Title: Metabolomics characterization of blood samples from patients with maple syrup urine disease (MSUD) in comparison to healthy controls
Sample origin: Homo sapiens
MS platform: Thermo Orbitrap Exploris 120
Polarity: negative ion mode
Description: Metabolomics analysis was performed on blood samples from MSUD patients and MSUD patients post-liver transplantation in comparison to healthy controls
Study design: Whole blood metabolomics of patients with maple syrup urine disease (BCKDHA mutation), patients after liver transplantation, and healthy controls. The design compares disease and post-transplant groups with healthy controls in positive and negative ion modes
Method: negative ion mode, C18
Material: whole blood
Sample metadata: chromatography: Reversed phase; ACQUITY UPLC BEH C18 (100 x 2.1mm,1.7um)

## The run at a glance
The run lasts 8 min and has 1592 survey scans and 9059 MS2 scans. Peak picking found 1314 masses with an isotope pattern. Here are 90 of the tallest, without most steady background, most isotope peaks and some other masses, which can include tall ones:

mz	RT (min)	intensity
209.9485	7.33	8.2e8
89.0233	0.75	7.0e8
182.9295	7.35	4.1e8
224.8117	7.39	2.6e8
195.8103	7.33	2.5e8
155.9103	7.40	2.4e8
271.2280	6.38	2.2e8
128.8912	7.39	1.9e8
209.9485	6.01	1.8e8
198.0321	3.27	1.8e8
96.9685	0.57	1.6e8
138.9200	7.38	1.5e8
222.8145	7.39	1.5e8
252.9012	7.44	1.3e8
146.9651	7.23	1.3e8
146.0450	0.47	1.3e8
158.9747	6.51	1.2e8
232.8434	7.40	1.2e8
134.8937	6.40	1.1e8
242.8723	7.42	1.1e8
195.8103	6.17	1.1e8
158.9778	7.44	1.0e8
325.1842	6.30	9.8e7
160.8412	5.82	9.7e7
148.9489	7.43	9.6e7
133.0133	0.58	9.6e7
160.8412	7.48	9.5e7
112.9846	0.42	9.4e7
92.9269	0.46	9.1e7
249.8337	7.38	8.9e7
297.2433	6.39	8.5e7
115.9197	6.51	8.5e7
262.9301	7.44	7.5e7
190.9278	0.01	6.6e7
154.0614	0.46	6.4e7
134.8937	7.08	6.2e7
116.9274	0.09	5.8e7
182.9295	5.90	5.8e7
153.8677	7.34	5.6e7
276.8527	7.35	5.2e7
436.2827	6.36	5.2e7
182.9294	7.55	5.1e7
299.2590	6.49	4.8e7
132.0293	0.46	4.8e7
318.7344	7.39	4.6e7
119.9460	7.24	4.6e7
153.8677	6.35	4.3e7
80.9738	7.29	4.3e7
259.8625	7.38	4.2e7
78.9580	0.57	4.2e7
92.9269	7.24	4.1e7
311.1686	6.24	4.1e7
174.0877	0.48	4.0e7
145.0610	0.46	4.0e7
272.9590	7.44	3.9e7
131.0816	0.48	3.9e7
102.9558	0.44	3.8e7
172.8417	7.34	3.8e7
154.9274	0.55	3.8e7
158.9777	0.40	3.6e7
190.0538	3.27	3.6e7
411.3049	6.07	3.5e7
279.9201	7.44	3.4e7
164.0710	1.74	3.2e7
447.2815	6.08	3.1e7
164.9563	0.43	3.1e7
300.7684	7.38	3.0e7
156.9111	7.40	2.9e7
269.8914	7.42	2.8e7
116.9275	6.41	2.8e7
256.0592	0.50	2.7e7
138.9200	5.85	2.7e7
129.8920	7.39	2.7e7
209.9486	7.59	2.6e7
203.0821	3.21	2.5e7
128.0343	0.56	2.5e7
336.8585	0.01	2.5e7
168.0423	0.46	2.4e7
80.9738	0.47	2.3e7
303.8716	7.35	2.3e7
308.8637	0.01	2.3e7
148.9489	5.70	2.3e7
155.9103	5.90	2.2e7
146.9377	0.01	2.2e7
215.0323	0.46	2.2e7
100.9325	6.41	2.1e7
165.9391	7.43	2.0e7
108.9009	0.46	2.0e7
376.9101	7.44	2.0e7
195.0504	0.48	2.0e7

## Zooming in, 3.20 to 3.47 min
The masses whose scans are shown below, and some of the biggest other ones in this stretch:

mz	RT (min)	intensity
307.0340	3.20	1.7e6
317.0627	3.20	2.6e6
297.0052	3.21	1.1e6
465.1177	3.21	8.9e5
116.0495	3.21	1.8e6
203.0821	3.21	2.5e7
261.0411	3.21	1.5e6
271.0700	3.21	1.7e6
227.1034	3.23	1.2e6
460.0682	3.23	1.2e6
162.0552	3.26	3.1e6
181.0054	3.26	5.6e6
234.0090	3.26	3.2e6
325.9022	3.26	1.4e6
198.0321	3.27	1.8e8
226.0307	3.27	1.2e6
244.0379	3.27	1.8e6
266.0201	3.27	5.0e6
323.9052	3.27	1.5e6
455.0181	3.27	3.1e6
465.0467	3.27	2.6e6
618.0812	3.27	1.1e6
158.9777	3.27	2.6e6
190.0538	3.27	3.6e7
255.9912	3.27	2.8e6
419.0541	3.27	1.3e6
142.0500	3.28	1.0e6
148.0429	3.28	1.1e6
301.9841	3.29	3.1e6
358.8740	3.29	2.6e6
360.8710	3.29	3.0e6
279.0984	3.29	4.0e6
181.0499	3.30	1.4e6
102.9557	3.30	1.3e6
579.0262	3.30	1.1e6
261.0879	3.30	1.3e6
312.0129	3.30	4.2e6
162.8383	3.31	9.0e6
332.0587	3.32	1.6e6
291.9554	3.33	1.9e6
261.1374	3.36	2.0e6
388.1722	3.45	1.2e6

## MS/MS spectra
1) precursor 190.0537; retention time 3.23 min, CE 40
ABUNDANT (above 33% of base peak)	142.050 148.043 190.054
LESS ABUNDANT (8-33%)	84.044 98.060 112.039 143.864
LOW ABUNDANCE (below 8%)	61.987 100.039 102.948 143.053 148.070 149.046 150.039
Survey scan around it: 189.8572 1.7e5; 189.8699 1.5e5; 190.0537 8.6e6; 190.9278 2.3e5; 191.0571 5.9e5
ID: [M-H]- of N-acetyl-dl-methionine (C7H13NO3S); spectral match. CSCCC(NC(C)=O)C(=O)O.
Peak formulas, by exact mass:
190.054 C7H12NO3S- (precursor)
148.043 C5H10NO2S- (C2H2O lost)
142.050 C6H8NO3- (CH4S lost)
112.039 C5H6NO2- (C2H6OS lost)
100.039 C4H6NO2- (C3H6OS lost)
98.060 C5H8NO- (C2H4O2S lost)
84.044 C4H6NO-

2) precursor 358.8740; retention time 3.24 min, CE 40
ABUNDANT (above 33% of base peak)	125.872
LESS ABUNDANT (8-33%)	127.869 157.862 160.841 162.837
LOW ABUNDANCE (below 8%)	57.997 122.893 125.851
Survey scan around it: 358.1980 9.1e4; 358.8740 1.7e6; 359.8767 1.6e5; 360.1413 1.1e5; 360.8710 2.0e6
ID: Likely inorganic or metal-containing ion. (p = 0.80)

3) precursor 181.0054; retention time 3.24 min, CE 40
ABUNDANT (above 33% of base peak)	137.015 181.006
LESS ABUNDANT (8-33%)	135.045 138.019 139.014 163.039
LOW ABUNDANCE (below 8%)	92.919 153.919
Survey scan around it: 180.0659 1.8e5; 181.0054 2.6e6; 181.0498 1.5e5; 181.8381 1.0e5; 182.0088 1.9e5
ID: Candidate ion formulas, none certain: C9H6ClO2- 0.34. Neutral losses: CO2 to 137.015.

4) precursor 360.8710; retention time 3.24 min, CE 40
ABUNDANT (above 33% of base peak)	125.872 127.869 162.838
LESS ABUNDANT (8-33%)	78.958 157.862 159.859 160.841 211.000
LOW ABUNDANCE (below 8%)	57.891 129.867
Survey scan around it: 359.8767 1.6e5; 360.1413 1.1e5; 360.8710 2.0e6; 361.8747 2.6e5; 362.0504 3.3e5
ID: Likely inorganic or metal-containing ion. (p = 0.80)

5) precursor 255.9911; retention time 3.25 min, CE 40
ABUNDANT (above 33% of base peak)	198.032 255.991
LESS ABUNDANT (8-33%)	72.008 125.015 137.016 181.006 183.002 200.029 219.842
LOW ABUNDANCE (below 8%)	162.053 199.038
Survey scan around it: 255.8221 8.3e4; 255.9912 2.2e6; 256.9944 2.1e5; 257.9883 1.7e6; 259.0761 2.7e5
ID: Likely inorganic or metal-containing ion. This scan alone may not settle the call. (p = 0.78)

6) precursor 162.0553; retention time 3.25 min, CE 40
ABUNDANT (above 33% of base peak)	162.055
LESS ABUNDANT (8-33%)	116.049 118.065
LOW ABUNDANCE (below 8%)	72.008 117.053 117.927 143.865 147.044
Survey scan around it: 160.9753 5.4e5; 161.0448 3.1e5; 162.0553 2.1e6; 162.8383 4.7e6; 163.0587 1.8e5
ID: Composition C9H8NO2-; not identified further. May be an in-source fragment. (p = 0.92).
Peak formulas, by exact mass:
162.055 C9H8NO2- (precursor)
118.065 C8H8N- (CO2 lost)
116.049 C8H6N- (CH2O2 lost)
72.008 C2H2NO2- (C7H6 lost)

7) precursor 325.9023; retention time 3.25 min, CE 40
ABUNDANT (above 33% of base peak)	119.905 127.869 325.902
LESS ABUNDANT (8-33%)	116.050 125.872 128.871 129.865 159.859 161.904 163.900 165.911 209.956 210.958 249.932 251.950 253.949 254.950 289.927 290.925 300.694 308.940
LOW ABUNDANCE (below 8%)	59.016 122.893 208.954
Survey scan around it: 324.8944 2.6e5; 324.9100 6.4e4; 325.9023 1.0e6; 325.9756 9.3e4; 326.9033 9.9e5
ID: Likely inorganic or metal-containing ion. (p = 0.80)

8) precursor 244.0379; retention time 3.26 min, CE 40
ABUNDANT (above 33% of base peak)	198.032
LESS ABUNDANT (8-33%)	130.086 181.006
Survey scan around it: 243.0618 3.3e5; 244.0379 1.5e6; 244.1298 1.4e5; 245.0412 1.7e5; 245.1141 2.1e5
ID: Composition C10H11ClNO4-; not identified further. Another ion of the same compound would help confirm this.

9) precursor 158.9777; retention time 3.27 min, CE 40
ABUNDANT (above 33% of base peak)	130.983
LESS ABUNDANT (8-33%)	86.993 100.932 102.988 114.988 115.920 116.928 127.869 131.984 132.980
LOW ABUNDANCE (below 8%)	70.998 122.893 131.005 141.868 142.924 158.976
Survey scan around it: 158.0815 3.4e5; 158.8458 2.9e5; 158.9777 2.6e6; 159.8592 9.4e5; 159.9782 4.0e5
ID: Neutral losses: CO to 130.983, CO2 to 114.988.

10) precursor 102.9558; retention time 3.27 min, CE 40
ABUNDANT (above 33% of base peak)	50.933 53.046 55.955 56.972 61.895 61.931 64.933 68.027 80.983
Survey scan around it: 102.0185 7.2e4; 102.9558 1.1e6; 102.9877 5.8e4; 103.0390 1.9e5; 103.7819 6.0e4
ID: Likely inorganic or metal-containing ion. (p = 0.65)

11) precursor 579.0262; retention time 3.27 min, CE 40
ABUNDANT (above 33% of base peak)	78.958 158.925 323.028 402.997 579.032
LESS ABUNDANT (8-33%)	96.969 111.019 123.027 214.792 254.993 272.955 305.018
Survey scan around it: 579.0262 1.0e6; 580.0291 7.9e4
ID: Neutral formula C15H22N2O18P2 ([M-H]-); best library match Uridine 5'-diphosphoglucuronic acid, SMILES O=C(O)C1OC(OP(=O)(O)OP(=O)(O)OCC2OC(n3ccc(=O)[nH]c3=O)C(O)C2O)C(O)C(O)C1O. Regioisomers cannot be ruled out by MS2.
Peak formulas, by exact mass:
323.028 C7H17O10P2-
305.018 C7H15O9P2-
111.019 C4H3N2O2-
96.969 H2O4P-
78.958 O3P-

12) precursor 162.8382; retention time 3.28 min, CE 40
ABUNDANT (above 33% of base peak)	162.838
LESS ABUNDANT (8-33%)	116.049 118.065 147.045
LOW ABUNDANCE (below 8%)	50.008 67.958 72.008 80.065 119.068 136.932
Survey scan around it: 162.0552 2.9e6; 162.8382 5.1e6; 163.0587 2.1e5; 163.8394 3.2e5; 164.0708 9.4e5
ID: No annotation.

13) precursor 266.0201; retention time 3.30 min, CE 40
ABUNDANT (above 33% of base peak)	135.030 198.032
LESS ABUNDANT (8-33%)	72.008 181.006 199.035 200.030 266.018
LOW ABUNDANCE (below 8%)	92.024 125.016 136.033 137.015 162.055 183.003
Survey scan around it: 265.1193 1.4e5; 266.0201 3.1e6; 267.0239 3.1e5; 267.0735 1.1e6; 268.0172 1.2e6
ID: Appears at about the same time as scan 8, and the two masses fit one molecule, C9H10ClNO2, as [M+HCOO]- there and [M-H+HCOONa]- here. So this ion is probably C10H10ClNNaO4-.

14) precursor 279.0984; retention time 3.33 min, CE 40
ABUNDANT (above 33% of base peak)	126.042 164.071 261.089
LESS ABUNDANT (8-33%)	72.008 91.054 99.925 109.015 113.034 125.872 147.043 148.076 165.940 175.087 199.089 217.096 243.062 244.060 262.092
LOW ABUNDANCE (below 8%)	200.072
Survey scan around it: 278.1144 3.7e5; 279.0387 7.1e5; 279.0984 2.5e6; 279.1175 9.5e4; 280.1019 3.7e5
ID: Putatively Asp-Phe (C13H16N2O5, [M-H]-): C(=O)(O)C(Cc1ccccc1)NC(=O)C(N)CC(=O)O.
Peak formulas, by exact mass:
244.060 C13H10NO4- (H2O + NH3 lost)
217.096 C12H13N2O2- (CH2O3 lost)
175.087 C10H11N2O-
164.071 C9H10NO2-
148.076 C9H10NO-
147.043 C9H7O2-
126.042 C5H6N2O2-•
113.034 C4H5N2O2-
91.054 C7H7-
72.008 C2H2NO2-

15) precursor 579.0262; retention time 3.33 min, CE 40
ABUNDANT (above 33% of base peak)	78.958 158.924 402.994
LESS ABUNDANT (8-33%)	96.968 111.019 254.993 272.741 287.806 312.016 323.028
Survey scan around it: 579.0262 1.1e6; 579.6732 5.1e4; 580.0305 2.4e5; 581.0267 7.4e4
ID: Level 2: Uridine 5'-diphosphoglucuronic acid | C15H22N2O18P2 | [M-H]- | O=C(O)C1OC(OP(=O)(O)OP(=O)(O)OCC2OC(n3ccc(=O)[nH]c3=O)C(O)C2O)C(O)C(O)C1O Regioisomers cannot be ruled out by MS2.
Peak formulas, by exact mass:
323.028 C7H17O10P2-
111.019 C4H3N2O2-
96.968 H2O4P-
78.958 O3P-

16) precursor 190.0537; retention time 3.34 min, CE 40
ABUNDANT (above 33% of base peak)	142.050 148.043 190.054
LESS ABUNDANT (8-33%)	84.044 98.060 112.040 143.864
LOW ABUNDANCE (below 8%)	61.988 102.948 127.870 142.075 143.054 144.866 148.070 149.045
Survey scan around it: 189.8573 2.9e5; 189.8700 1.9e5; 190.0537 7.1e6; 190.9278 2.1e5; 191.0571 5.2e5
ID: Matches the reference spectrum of N-acetyl-dl-methionine. Formula C7H13NO3S, ion [M-H]-, structure C(CCSC)(NC(C)=O)C(=O)O.
Peak formulas, by exact mass:
190.054 C7H12NO3S- (precursor)
148.043 C5H10NO2S- (C2H2O lost)
142.050 C6H8NO3- (CH4S lost)
112.040 C5H6NO2- (C2H6OS lost)
98.060 C5H8NO- (C2H4O2S lost)
84.044 C4H6NO-

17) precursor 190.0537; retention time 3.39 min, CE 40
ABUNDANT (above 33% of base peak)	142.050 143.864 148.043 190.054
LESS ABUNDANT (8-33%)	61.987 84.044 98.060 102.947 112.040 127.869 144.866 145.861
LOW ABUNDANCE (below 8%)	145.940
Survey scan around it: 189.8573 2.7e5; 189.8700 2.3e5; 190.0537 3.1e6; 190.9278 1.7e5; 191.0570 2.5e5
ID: Composition C7H12NO3S-; not identified further. (p = 0.99).
Peak formulas, by exact mass:
190.054 C7H12NO3S- (precursor)
148.043 C5H10NO2S- (C2H2O lost)
142.050 C6H8NO3- (CH4S lost)
112.040 C5H6NO2- (C2H6OS lost)
98.060 C5H8NO- (C2H4O2S lost)
84.044 C4H6NO-

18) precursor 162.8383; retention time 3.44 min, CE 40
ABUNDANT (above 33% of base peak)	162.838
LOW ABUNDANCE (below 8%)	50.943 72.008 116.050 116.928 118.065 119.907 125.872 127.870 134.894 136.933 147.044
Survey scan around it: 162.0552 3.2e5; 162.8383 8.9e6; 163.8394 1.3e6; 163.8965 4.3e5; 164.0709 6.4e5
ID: Likely inorganic or metal-containing ion. (p = 0.80)

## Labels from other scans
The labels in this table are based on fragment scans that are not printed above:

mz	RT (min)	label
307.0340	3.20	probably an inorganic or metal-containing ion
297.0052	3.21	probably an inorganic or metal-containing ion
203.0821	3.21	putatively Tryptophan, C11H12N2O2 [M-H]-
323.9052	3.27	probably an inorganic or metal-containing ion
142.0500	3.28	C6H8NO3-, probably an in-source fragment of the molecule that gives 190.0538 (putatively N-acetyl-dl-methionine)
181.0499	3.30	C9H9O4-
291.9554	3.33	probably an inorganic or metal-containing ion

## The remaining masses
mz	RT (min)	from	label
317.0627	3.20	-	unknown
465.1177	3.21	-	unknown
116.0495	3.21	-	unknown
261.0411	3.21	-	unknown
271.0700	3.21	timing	probably [M-H+HCOONa]- of the molecule that gives 203.0821 (putatively Tryptophan)
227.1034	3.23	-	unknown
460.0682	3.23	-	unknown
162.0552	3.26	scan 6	probably C9H8NO2-
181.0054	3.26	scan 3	unknown
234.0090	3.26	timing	probably [M+Cl]- of the molecule that gives 244.0379 (C9H10ClNO2)
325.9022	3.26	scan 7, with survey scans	probably an isotope peak of 323.9052
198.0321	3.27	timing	probably [M-H]- of the molecule that gives 244.0379 (C9H10ClNO2)
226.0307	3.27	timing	probably [M+Cl]- of the molecule that gives 190.0538 (putatively N-acetyl-dl-methionine)
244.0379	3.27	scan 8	probably C10H11ClNO4-, which with 198.0321, 234.0090, 266.0201 and 419.0541 fits [M+HCOO]- of C9H10ClNO2
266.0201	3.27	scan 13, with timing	probably [M-H+HCOONa]- of the molecule that gives 244.0379 (C9H10ClNO2)
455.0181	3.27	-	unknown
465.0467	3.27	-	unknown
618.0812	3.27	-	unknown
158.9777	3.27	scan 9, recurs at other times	unknown (perhaps background, or a peak's tail)
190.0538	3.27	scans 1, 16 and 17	putatively N-acetyl-dl-methionine, C7H13NO3S [M-H]-
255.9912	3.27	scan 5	probably an inorganic or metal-containing ion
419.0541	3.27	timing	probably [2M+Na-2H]- of the molecule that gives 244.0379 (C9H10ClNO2)
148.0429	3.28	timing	probably an in-source fragment of the molecule that gives 190.0538 (putatively N-acetyl-dl-methionine)
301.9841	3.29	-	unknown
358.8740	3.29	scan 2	probably an inorganic or metal-containing ion
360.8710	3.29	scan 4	probably an inorganic or metal-containing ion
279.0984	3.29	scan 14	putatively Asp-Phe, C13H16N2O5 [M-H]-
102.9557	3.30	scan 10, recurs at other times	probably an inorganic or metal-containing ion (perhaps background, or a peak's tail)
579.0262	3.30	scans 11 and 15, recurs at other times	putatively Uridine 5'-diphosphoglucuronic acid or an isomer, C15H22N2O18P2 [M-H]- (perhaps background, or a peak's tail)
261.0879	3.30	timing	probably [M-H-H2O]- of the molecule that gives 279.0984 (putatively Asp-Phe)
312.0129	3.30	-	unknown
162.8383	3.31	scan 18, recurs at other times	probably an inorganic or metal-containing ion (perhaps background, or a peak's tail)
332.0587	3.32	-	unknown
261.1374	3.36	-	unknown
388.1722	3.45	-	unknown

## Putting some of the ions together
- At 3.21 min, 2 masses probably come from one molecule, putatively Tryptophan (C11H12N2O2): 203.0821 [M-H]- and 271.0700 [M-H+HCOONa]-.
- At 3.27 min, 5 masses probably come from one molecule, C9H10ClNO2: 244.0379 [M+HCOO]-, 198.0321 [M-H]-, 234.0090 [M+Cl]-, 266.0201 [M-H+HCOONa]- and 419.0541 [2M+Na-2H]-.
- At 3.27 min, 4 masses probably come from one molecule, putatively N-acetyl-dl-methionine (C7H13NO3S): 190.0538 [M-H]-, 226.0307 [M+Cl]-, 142.0500 fragment and 148.0429 fragment.
- At 3.29 min, 2 masses probably come from one molecule, putatively Asp-Phe (C13H16N2O5): 279.0984 [M-H]- and 261.0879 [M-H-H2O]-.